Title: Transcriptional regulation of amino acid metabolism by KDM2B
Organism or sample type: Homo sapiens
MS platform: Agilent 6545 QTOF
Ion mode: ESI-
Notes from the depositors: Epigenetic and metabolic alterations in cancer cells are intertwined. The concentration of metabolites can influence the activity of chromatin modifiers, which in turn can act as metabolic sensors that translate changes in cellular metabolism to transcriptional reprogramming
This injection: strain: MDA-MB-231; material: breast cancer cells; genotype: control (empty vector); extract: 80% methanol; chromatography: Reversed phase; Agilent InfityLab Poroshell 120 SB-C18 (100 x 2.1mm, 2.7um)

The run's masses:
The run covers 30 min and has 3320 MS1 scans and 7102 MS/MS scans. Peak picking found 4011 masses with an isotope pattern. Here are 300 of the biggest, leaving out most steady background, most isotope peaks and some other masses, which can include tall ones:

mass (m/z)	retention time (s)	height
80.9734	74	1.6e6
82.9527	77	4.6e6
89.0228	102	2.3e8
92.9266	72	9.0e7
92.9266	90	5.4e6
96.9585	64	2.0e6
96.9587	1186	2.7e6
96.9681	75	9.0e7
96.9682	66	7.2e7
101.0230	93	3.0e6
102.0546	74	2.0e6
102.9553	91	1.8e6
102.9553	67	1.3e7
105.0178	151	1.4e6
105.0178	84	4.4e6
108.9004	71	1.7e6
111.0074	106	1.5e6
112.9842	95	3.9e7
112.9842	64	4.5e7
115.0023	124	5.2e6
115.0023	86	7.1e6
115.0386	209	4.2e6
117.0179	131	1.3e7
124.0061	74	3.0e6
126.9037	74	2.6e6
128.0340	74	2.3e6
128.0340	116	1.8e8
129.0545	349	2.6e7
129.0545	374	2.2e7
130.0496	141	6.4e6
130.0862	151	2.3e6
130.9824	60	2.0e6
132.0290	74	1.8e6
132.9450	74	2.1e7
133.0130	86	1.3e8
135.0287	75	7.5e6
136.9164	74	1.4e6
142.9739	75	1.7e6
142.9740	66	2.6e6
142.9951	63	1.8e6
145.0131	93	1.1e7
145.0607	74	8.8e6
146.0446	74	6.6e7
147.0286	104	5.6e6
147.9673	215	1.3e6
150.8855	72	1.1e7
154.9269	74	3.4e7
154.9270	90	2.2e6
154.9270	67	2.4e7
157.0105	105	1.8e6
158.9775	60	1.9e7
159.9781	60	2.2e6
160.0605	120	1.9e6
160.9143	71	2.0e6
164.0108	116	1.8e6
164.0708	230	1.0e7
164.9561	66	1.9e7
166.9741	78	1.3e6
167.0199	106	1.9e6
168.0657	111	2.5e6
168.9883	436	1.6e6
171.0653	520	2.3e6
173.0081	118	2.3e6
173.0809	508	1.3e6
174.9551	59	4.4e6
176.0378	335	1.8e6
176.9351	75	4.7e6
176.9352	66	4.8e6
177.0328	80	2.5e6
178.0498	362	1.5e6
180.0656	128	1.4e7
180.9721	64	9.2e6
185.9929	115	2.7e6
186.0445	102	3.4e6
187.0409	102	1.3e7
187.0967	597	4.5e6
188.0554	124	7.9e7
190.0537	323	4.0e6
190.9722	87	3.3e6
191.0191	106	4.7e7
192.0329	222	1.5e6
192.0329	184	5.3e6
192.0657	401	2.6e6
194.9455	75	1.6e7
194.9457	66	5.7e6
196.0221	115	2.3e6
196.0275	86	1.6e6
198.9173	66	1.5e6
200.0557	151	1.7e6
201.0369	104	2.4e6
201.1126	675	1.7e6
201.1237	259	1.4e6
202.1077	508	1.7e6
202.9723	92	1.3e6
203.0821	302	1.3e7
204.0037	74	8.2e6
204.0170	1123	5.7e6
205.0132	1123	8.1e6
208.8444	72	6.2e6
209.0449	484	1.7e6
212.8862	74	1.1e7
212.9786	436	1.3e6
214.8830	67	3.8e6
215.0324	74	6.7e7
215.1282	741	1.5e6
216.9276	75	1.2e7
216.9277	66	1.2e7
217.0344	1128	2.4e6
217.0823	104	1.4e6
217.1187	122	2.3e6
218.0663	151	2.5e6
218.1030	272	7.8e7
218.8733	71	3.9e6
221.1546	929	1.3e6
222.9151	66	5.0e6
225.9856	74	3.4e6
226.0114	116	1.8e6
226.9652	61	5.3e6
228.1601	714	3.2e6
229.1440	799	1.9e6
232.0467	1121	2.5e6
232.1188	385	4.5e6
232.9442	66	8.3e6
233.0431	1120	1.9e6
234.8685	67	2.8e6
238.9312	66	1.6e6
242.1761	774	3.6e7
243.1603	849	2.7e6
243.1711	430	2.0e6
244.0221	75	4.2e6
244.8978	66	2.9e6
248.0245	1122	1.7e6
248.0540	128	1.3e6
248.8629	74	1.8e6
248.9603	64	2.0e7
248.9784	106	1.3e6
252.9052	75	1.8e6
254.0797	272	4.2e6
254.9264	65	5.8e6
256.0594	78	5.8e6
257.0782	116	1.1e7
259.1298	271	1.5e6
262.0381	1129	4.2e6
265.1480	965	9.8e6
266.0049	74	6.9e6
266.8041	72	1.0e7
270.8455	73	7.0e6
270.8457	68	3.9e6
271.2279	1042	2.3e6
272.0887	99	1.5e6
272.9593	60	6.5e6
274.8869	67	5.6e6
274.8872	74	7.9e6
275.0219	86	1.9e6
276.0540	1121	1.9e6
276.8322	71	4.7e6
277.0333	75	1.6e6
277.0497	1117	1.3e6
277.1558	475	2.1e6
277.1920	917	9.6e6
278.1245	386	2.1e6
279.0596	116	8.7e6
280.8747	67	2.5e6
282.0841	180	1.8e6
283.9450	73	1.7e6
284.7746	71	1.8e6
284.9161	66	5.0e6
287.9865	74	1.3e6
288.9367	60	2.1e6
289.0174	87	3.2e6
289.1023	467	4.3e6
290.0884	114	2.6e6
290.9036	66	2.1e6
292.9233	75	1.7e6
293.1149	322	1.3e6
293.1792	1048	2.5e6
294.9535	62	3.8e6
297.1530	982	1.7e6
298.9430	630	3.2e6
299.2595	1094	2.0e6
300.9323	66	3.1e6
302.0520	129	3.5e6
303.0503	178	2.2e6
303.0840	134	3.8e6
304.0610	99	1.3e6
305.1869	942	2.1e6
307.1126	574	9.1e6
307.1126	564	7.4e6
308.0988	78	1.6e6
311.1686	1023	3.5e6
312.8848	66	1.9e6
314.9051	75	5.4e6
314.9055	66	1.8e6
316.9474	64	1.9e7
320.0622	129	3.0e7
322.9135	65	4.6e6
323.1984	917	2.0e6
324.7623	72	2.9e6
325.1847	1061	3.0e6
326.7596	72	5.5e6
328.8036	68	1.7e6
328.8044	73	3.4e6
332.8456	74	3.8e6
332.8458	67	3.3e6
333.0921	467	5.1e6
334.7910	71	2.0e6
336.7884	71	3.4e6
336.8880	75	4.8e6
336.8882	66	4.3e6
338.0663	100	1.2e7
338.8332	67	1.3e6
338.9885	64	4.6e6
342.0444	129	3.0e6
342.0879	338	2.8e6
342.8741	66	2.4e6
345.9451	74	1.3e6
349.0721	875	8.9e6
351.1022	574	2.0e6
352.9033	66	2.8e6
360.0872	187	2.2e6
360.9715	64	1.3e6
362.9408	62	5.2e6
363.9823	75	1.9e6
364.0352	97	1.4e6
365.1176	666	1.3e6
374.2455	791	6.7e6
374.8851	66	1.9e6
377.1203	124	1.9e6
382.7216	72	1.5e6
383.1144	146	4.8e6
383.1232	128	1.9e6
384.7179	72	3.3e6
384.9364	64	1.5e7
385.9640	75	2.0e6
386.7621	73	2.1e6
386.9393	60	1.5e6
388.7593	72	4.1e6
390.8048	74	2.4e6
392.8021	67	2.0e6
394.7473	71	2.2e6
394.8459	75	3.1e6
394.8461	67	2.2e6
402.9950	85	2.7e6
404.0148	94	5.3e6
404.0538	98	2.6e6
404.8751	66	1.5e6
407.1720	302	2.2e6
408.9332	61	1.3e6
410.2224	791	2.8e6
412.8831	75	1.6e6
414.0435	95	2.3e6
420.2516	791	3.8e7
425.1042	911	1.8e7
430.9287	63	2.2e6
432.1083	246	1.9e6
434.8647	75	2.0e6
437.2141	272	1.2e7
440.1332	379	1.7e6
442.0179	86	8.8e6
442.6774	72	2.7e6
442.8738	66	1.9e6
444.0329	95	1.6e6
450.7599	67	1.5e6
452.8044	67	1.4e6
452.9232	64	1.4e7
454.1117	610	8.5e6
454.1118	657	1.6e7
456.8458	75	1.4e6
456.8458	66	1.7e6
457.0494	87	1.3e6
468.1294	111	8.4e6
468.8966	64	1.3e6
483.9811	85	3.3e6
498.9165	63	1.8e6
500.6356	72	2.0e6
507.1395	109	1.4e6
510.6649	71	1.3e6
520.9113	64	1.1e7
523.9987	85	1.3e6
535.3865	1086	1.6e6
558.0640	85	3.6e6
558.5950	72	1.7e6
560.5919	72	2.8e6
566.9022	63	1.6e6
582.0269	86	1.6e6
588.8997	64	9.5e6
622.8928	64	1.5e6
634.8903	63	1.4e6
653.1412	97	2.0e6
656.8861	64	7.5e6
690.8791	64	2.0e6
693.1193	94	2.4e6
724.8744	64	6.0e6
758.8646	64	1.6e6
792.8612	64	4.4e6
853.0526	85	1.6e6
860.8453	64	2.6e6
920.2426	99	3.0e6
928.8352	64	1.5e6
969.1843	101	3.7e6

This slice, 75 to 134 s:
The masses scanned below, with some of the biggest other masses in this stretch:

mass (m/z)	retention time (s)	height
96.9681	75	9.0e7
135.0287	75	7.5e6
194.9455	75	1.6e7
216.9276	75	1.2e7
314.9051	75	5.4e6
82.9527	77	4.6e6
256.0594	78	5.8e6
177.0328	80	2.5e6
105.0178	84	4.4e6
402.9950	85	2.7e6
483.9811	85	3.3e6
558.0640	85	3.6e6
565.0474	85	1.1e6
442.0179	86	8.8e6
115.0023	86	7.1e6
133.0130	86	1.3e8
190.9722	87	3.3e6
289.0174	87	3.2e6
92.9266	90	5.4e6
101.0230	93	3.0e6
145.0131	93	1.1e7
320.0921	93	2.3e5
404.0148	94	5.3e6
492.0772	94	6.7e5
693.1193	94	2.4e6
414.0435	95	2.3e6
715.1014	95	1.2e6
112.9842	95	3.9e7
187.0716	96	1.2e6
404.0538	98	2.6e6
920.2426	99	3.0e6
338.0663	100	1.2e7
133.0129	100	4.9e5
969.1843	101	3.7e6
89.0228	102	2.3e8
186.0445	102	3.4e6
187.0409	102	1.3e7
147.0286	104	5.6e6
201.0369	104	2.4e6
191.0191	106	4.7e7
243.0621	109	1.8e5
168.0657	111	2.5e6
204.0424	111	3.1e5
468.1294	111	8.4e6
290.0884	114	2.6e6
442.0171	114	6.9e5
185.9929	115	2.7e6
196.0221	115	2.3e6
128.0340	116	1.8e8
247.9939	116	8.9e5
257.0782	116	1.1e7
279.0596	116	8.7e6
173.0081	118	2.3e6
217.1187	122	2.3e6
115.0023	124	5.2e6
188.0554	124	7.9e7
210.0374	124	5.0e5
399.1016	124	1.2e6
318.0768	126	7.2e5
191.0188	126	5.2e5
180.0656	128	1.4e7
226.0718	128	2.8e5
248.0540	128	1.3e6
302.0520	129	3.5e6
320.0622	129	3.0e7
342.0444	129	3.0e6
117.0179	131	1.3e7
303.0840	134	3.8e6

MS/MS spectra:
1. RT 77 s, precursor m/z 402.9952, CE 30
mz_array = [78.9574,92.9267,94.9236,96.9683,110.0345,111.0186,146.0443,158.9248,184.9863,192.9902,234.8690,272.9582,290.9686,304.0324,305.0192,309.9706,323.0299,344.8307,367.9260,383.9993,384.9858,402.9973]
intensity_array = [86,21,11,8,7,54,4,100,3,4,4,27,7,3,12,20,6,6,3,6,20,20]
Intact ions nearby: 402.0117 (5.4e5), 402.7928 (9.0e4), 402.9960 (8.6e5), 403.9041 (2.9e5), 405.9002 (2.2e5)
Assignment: Composition C9H13N2O12P2-; not identified further.
Peak assignments: 78.9574 = O3P-; 96.9683 = H2O4P-; 111.0186 = C4H3N2O2-; 146.0443 = C5H8NO4-; 272.9582 = C8H5NO6P2-•; 309.9706 = C4H10NO11P2-

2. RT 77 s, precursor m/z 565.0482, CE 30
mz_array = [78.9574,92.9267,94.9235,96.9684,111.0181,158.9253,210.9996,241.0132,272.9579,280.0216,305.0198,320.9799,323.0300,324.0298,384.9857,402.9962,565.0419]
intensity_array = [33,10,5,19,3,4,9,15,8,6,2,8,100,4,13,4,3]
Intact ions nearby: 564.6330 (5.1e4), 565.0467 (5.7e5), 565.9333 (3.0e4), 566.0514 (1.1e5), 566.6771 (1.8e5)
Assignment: [M-H]- of Uridine diphosphate glucose (C15H24N2O17P2); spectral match. O=c1nc(O)ccn1C1OC(COP(=O)(O)OP(=O)(O)OC2OC(CO)C(O)C(O)C2O)C(O)C1O No standard was run, so an isomer is possible.
Peak assignments: 78.9574 = O3P-; 96.9684 = H2O4P-; 111.0181 = C4H3N2O2-; 210.9996 = C5H8O7P-; 241.0132 = C5H11N2O5P2-; 323.0300 = C14H12O7P-; 565.0419 = C15H23N2O17P2- (precursor)

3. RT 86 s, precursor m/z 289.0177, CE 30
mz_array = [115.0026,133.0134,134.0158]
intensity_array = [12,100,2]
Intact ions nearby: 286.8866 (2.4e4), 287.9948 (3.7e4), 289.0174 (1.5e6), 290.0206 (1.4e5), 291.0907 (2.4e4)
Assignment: Composition C8H10NaO10-; not identified further. Another ion of the same compound would help confirm this.
Peak assignments: 115.0026 = C4H3O4-; 133.0134 = C4H5O5-

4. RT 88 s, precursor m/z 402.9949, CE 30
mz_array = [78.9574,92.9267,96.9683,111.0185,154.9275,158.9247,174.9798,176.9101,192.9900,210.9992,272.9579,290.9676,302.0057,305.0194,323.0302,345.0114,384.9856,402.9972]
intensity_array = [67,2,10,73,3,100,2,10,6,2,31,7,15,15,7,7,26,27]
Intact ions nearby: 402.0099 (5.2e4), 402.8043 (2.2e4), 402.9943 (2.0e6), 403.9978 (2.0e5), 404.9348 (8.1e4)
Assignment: [M-H]- of Uridine 5'-diphosphate (C9H14N2O12P2); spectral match. O=c1nc(O)ccn1C1OC(COP(=O)(O)OP(=O)(O)O)C(O)C1O.
Peak assignments: 78.9574 = O3P- metaphosphate; 96.9683 = H2O4P- dihydrogen phosphate; 111.0185 = C4H3N2O2- (*n1ccc(O)nc1=O); 192.9900 = C5H6O6P-; 210.9992 = C5H8O7P-; 272.9579 = C8H5NO6P2-•

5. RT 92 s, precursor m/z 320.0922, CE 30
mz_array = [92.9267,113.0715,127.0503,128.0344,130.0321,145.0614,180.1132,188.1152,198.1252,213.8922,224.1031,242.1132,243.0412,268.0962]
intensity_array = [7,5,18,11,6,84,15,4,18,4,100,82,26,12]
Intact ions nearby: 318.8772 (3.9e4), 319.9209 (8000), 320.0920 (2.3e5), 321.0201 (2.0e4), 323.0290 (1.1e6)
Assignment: C11H18N3O6S-; most likely C11H19N3O6S as [M-H]-. No structure assigned. Likely class: Carboxylic acids and derivatives.
Peak assignments: 113.0715 = C5H9N2O-; 127.0503 = C5H7N2O2-; 128.0344 = C5H6NO3-; 130.0321 = C5H8NOS-; 145.0614 = C5H9N2O3-; 180.1132 = C9H14N3O-; 224.1031 = C10H14N3O3-; 242.1132 = C10H16N3O4-

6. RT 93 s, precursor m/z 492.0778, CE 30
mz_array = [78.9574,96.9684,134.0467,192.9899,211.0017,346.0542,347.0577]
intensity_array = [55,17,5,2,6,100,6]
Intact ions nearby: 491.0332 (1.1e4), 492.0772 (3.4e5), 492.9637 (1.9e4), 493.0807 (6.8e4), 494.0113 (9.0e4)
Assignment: C15H19N5O12P-; most likely C15H20N5O12P as [M-H]-. No structure assigned.
Peak assignments: 78.9574 = O3P-; 96.9684 = H2O4P-; 134.0467 = C5H4N5-
Structure candidates, most likely first: 0.16 Nc1ncnc2c1ncn2C1OC(COP(=O)(O)OC(=O)C(O)C(O)C(O)C=O)C(O)C1O as [M-H]- (in silico); 0.05 Nc1ncnc2c1ncn2C1OC(COP(=O)(O)OC2OC(C(=O)O)C(O)C2O)C(O)C1O as [M-H]- (in silico); 0.04 Adenylosuccinate, Nc1ncnc2c1ncn2C1OC(COP(=O)(O)OC(=O)CCC(=O)O)C(O)C1O as [M+HCOO]-; 0.75 none of these

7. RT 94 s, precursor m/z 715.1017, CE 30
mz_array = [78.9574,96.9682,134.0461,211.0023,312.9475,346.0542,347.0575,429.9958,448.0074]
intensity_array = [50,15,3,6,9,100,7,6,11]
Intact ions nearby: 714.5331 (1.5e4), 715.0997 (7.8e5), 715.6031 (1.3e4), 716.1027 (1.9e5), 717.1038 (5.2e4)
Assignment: Composition C20H26N10NaO14P2-; not identified further. Another ion of the same compound would help confirm this.
Peak assignments: 78.9574 = O3P-; 96.9682 = H2O4P-

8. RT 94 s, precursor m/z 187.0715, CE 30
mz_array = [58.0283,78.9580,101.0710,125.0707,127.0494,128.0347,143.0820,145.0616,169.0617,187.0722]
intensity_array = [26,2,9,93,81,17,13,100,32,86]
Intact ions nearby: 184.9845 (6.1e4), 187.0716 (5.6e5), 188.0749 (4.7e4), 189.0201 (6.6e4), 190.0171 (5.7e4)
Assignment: [M-H]-, C7H12N2O4, CC(=O)NC(CCC(N)=O)C(=O)O, Aceglutamide [level 2].
Peak assignments: 58.0283 = C2H4NO-; 101.0710 = C4H9N2O-; 125.0707 = C6H9N2O-; 127.0494 = C5H7N2O2-; 128.0347 = C5H6NO3-; 143.0820 = C6H11N2O2-; 145.0616 = C5H9N2O3-; 187.0722 = C7H11N2O4- (precursor)

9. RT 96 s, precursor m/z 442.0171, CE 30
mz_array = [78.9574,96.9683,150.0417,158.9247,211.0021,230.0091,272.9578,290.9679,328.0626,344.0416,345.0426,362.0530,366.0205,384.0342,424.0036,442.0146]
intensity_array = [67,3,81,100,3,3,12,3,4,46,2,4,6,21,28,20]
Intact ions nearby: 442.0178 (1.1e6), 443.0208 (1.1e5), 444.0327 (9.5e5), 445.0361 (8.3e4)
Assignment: Putatively Guanosine diphosphate (C10H15N5O11P2, [M-H]-): OP(=O)(O)OP(=O)(O)OCC1OC(n2cnc3c(=O)nc(N)[nH]c32)C(O)C1O.
Peak assignments: 78.9574 = O3P- metaphosphate; 96.9683 = H2O4P- dihydrogen phosphate; 211.0021 = C4H9N2O4P2-; 272.9578 = C8H5NO6P2-•; 424.0036 = C10H12N5O10P2-; 442.0146 = C10H14N5O11P2- (precursor)

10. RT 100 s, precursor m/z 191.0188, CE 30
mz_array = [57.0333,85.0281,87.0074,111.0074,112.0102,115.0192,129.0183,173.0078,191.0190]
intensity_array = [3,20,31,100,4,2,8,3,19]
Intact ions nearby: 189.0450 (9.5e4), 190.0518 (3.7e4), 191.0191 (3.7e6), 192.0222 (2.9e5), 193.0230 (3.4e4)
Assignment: Citric acid, O=C(O)CC(O)(CC(=O)O)C(=O)O; C6H8O7, [M-H]-. No standard was run.
Peak assignments: 85.0281 = C4H5O2-; 87.0074 = C3H3O3-; 111.0074 = C5H3O3-; 129.0183 = C5H5O4-; 191.0190 = C6H7O7- (precursor)
Structure candidates for C6H8O7 [M-H]-, most likely first: 0.94 Citric acid, O=C(O)CC(O)(CC(=O)O)C(=O)O; 0.06 none of these

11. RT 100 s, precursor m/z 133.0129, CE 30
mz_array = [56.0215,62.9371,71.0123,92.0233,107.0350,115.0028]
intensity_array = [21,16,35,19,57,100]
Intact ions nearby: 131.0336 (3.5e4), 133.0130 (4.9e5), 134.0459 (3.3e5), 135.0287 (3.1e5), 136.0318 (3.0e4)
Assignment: Composition C4H5O5-; not identified further.
Peak assignments: 71.0123 = C3H3O2-; 115.0028 = C4H3O4-

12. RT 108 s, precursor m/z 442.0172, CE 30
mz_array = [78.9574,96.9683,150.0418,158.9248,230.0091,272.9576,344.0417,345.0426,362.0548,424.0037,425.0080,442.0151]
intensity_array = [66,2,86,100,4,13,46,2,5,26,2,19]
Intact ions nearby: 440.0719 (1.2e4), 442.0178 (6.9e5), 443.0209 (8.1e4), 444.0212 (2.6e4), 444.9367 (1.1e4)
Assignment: Putatively Guanosine diphosphate (C10H15N5O11P2, [M-H]-): Nc1nc(=O)c2ncn(C3OC(COP(=O)(O)OP(=O)(O)O)C(O)C3O)c2[nH]1.
Peak assignments: 78.9574 = O3P- metaphosphate; 96.9683 = H2O4P- dihydrogen phosphate; 272.9576 = C8H5NO6P2-•; 424.0037 = C10H12N5O10P2-; 442.0151 = C10H14N5O11P2- (precursor)

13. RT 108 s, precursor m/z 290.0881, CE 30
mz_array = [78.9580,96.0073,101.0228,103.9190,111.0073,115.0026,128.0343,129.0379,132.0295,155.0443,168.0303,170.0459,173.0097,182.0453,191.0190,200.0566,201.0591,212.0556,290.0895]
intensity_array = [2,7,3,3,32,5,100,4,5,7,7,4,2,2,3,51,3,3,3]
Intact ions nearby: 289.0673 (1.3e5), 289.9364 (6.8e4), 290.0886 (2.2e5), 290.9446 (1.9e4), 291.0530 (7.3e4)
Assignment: C11H16NO8-; most likely C11H17NO8 as [M-H]-. No structure assigned.
Peak assignments: 96.0073 = C4H2NO2-; 111.0073 = C5H3O3-; 115.0026 = C4H3O4-; 128.0343 = C5H6NO3-; 132.0295 = C4H6NO4-
Structure candidates for C11H17NO8 [M-H]-, most likely first: 0.06 N-Fructosyl pyroglutamate, O=C(O)C1CCC(=O)N1CC1(O)OC(CO)C(O)C1O; 0.05 O=CC(O)C(O)C(O)C(O)COC(=O)C1CCC(=O)N1; 0.89 none of these

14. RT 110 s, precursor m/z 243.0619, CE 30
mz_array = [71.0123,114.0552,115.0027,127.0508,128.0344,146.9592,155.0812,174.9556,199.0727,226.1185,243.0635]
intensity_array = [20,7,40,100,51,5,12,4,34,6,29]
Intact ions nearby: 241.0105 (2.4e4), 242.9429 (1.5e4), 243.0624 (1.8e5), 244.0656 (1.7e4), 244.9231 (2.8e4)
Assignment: Composition C9H11N2O6-; not identified further. Likely class: Peptidomimetics.
Peak assignments: 71.0123 = C3H3O2-; 114.0552 = C5H8NO2-; 115.0027 = C4H3O4-; 127.0508 = C5H7N2O2-; 128.0344 = C5H6NO3-; 155.0812 = C7H11N2O2-

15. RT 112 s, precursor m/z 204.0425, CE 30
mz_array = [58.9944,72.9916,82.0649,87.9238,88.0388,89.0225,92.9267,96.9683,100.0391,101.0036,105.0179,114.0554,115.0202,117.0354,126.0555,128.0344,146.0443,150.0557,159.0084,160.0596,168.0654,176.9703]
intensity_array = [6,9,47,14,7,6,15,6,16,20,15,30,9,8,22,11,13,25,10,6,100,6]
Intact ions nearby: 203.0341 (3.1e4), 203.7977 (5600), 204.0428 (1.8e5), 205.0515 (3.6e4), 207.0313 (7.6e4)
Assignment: Composition C8H11ClNO3-; not identified further.
Peak assignments: 72.9916 = C2HO3-; 82.0649 = C5H8N-; 88.0388 = C3H6NO2-; 96.9683 = CH2ClO3-; 100.0391 = C4H6NO2-; 114.0554 = C5H8NO2-; 126.0555 = C6H8NO2-; 128.0344 = C5H6NO3-; 150.0557 = C8H8NO2-; 159.0084 = C6H6ClNO2-•; 168.0654 = C8H10NO3-

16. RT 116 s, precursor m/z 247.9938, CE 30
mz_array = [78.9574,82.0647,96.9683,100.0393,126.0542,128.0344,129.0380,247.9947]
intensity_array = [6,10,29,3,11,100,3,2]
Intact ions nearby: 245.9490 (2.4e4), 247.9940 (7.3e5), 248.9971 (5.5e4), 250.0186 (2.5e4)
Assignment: C5H8NNaO7P-; most likely C5H10NO7P as [M+Na-2H]-. No structure assigned. Another ion of the same compound would help confirm this.
Peak assignments: 78.9574 = O3P-; 96.9683 = H2O4P-; 128.0344 = C5H6NO3-; 247.9947 = C5H8NNaO7P- (precursor)

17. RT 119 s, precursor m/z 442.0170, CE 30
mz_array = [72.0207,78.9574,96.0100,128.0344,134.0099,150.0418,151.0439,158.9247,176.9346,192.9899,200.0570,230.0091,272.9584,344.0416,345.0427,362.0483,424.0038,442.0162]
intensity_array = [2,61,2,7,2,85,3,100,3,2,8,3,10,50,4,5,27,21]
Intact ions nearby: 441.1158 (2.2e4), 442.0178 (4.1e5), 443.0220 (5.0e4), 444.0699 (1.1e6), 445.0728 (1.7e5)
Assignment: C10H15N5O11P2, seen as [M-H]-. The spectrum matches Guanosine diphosphate, c1(N)nc(=O)c2ncn(C3OC(COP(=O)(O)OP(=O)(O)O)C(O)C3O)c2[nH]1 (MSI level 2).
Peak assignments: 78.9574 = O3P- metaphosphate; 362.0483 = C10H13N5O8P- (*OP(=O)(O)OCC1OC(n2cnc3c(=O)nc(N)[nH]c32)C(O)C1O); 424.0038 = C10H12N5O10P2-; 442.0162 = C10H14N5O11P2- (precursor)

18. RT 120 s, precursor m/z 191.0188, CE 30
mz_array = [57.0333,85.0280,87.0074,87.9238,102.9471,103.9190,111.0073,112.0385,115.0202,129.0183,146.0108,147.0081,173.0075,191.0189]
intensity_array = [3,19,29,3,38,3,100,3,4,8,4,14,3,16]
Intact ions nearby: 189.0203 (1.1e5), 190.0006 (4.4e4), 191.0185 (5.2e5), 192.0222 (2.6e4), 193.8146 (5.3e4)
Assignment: C6H7O7-; most likely C6H8O7 as [M-H]-. No structure assigned.
Peak assignments: 85.0280 = C4H5O2-; 87.0074 = C3H3O3-; 111.0073 = C5H3O3-; 129.0183 = C5H5O4-; 191.0189 = C6H7O7- (precursor)
Structure candidates for C6H8O7 [M-H]-, most likely first: 0.27 Citric acid, O=C(O)CC(O)(CC(=O)O)C(=O)O; 0.05 2-(dioxiran-3-ylmethyl)-2-hydroxybutanedioic acid, O=C(O)CC(O)(CC1OO1)C(=O)O; 0.68 none of these

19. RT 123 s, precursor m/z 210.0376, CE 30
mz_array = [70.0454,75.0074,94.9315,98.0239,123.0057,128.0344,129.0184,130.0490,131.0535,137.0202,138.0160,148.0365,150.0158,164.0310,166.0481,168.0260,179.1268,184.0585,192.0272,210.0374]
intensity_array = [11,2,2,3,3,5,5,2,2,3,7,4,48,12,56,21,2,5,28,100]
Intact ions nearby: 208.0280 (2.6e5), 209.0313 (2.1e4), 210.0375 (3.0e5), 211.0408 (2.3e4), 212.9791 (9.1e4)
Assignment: Composition C7H9NNaO5-; not identified further. Another ion of the same compound would help confirm this.
Peak assignments: 98.0239 = C4H4NO2-; 123.0057 = C4H4NaO3-; 128.0344 = C5H6NO3-; 129.0184 = C5H5O4-; 130.0490 = C5H8NO3-; 137.0202 = C5H6NaO3-; 138.0160 = C4H5NNaO3-; 148.0365 = C6H7NNaO2-; 150.0158 = C5H5NNaO3-; 164.0310 = C6H7NNaO3-; 166.0481 = C6H9NNaO3-; 168.0260 = C5H7NNaO4-; 210.0374 = C7H9NNaO5- (precursor)

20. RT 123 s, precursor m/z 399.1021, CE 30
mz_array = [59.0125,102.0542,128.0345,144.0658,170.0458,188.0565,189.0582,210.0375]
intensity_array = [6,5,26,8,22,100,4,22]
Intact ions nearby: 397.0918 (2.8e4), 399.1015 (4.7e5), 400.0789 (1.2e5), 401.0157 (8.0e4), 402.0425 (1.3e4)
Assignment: Composition C14H20N2NaO10-; not identified further. Likely class: Carboxylic acids and derivatives. Another ion of the same compound would help confirm this.
Peak assignments: 59.0125 = C2H3O2-; 102.0542 = C4H8NO2-; 128.0345 = C5H6NO3-; 144.0658 = C6H10NO3-; 188.0565 = C10H8N2O2-•; 210.0375 = C7H9NNaO5-

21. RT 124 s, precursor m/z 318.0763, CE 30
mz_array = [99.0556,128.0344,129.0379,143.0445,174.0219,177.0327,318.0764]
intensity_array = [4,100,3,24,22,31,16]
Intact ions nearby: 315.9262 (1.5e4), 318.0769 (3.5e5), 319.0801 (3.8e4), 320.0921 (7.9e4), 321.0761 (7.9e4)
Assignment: Composition C11H16N3O6S-; not identified further.
Peak assignments: 128.0344 = C5H6NO3-; 143.0445 = C5H7N2O3-; 174.0219 = C6H8NO3S-; 177.0327 = C5H9N2O3S-; 318.0764 = C11H16N3O6S- (precursor)

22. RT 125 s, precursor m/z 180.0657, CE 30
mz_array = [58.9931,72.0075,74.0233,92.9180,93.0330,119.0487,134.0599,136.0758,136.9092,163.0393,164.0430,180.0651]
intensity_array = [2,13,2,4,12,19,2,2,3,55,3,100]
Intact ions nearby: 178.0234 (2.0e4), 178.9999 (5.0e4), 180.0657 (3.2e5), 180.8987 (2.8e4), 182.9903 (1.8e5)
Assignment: Likely Tyrosine, NC(Cc1ccc(O)cc1)C(=O)O (C9H11NO3, [M-H]-). Likely class: Carboxylic acids and derivatives.
Peak assignments: 72.0075 = C2H2NO2-; 93.0330 = C6H5O- (*c1ccc(O)cc1); 119.0487 = C8H7O-; 163.0393 = C9H7O3-; 180.0651 = C9H10NO3- (precursor)
Structure candidates for C9H11NO3 [M-H]-, most likely first: 0.90 Tyrosine, NC(Cc1ccc(O)cc1)C(=O)O; 0.03 2-amino-3-(6-oxocyclohexa-2,4-dien-1-yl)propanoic acid, NC(CC1C=CC=CC1=O)C(=O)O; 0.07 none of these

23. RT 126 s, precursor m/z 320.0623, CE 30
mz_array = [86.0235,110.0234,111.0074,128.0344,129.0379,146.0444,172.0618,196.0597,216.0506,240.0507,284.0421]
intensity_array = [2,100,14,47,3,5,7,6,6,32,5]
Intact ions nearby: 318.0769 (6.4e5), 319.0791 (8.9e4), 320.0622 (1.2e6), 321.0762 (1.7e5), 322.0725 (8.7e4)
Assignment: C11H14NO10-; most likely C11H15NO10 as [M-H]-. No structure assigned. Likely class: Carboxylic acids and derivatives.
Peak assignments: 110.0234 = C5H4NO2-; 111.0074 = C5H3O3-; 128.0344 = C5H6NO3-; 146.0444 = C5H8NO4-; 196.0597 = C9H10NO4-
Structure candidates for C11H15NO10 [M-H]-, most likely first: 0.47 O=C(O)CCC(NC(=O)CC(O)(CC(=O)O)C(=O)O)C(=O)O; 0.30 O=C(O)CCC(NC(=O)C(O)(CC(=O)O)CC(=O)O)C(=O)O; 0.23 none of these

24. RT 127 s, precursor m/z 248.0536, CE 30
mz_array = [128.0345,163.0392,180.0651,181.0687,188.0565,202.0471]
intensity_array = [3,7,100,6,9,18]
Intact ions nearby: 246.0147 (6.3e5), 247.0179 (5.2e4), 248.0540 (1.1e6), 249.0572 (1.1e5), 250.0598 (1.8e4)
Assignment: Appears at about the same time as scan 22, and together they fit one molecule, C9H11NO3, as [M-H]- there and [M-H+HCOONa]- here. The ion is then C10H11NNaO5-.
Peak assignments: 163.0392 = C9H7O3-; 180.0651 = C9H10NO3-; 202.0471 = C9H9NNaO3-

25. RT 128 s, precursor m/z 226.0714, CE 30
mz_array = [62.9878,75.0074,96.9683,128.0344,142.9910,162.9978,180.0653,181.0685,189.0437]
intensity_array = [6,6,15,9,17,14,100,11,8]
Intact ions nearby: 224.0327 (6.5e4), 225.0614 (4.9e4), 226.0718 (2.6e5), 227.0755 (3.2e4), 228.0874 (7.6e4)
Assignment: Elutes with scan 22, and together they fit one molecule, C9H11NO3, as [M-H]- there and [M+HCOO]- here. The ion is then C10H12NO5-.
Peak assignments: 75.0074 = C2H3O3-; 128.0344 = C5H6NO3-; 180.0653 = C9H10NO3-

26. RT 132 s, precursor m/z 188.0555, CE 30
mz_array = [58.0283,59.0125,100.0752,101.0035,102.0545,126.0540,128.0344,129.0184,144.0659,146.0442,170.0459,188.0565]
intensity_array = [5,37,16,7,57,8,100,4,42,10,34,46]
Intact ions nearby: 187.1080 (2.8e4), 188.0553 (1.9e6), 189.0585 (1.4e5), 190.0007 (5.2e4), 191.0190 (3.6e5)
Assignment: [M-H]-, C7H11NO5, CC(=O)NC(CCC(=O)O)C(=O)O, N-acetyl-dl-glutamic acid [level 2].
Peak assignments: 59.0125 = C2H3O2- acetate or sugar cross-ring ion; 100.0752 = C5H10NO-; 102.0545 = C4H8NO2-; 126.0540 = C6H8NO2-; 128.0344 = C5H6NO3- (*CC(NC(C)=O)C(=O)O); 144.0659 = C6H10NO3-; 146.0442 = C5H8NO4-; 188.0565 = C7H10NO5- (precursor)

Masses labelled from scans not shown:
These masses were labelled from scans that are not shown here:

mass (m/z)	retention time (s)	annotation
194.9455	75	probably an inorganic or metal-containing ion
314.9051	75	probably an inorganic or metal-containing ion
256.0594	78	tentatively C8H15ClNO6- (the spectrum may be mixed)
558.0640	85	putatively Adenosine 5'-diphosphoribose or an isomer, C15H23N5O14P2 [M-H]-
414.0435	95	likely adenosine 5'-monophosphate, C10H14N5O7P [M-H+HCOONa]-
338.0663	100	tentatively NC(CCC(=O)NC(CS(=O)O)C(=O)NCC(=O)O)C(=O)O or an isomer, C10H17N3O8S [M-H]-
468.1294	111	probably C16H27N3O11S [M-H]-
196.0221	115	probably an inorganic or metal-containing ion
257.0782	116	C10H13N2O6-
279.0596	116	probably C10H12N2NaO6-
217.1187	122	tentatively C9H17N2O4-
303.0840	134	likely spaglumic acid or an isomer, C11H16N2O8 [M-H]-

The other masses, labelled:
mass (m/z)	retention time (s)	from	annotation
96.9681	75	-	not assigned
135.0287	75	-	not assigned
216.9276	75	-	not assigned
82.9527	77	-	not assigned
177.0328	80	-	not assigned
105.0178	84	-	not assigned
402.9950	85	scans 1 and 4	putatively Uridine 5'-diphosphate, C9H14N2O12P2 [M-H]-
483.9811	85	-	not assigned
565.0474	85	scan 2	putatively Uridine diphosphate glucose or an isomer, C15H24N2O17P2 [M-H]-
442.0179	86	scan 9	putatively Guanosine diphosphate, C10H15N5O11P2 [M-H]-
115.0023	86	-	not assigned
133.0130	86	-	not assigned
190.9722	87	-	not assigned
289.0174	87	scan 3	probably C8H10NaO10-
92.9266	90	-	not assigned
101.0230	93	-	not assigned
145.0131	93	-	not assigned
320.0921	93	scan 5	probably C11H19N3O6S [M-H]-
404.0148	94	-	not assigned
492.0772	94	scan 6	probably C15H20N5O12P [M-H]-
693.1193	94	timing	probably [2M-H]- of the molecule that gives 414.0435 (likely adenosine 5'-monophosphate)
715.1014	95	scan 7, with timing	probably [2M+Na-2H]- of the molecule that gives 414.0435 (likely adenosine 5'-monophosphate)
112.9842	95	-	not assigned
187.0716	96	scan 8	putatively Aceglutamide, C7H12N2O4 [M-H]-
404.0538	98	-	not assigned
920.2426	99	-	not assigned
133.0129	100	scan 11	C4H5O5-
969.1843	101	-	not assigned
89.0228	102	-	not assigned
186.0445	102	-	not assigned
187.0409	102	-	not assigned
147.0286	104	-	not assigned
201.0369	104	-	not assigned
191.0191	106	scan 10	Citric acid, C6H8O7 [M-H]-
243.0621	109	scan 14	C9H11N2O6-
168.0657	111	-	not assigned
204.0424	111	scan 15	C8H11ClNO3-
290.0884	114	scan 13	probably C11H17NO8 [M-H]-
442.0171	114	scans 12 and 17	putatively Guanosine diphosphate, C10H15N5O11P2 [M-H]-
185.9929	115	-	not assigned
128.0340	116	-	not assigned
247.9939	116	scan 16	probably C5H10NO7P [M+Na-2H]-
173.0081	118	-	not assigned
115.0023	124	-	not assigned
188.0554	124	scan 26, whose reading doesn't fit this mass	not assigned
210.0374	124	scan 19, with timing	C7H9NNaO5-, probably an in-source fragment of the molecule that gives 399.1016 (C14H20N2NaO10-)
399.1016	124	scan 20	probably C14H20N2NaO10-
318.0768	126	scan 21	C11H16N3O6S-
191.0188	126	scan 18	probably C6H8O7 [M-H]-
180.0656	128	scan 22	likely Tyrosine, C9H11NO3 [M-H]-
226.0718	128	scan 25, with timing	probably [M+HCOO]- of the molecule that gives 180.0656 (likely Tyrosine)
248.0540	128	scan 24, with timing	probably [M-H+HCOONa]- of the molecule that gives 180.0656 (likely Tyrosine)
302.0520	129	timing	probably [M-H-H2O]- of the molecule that gives 320.0622 (C11H15NO10)
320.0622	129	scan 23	probably C11H15NO10 [M-H]-
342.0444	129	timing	probably [M+Na-2H]- of the molecule that gives 320.0622 (C11H15NO10)
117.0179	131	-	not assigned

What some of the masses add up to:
- At 95 s, 3 masses probably come from one molecule, likely adenosine 5'-monophosphate (C10H14N5O7P): 414.0435 [M-H+HCOONa]-, 693.1193 [2M-H]- and 715.1014 [2M+Na-2H]-.
- At 128 s, 3 masses probably come from one molecule, likely Tyrosine (C9H11NO3): 180.0656 [M-H]-, 226.0718 [M+HCOO]- and 248.0540 [M-H+HCOONa]-.
- At 129 s, 3 masses probably come from one molecule, C11H15NO10: 320.0622 [M-H]-, 342.0444 [M+Na-2H]- and 302.0520 [M-H-H2O]-.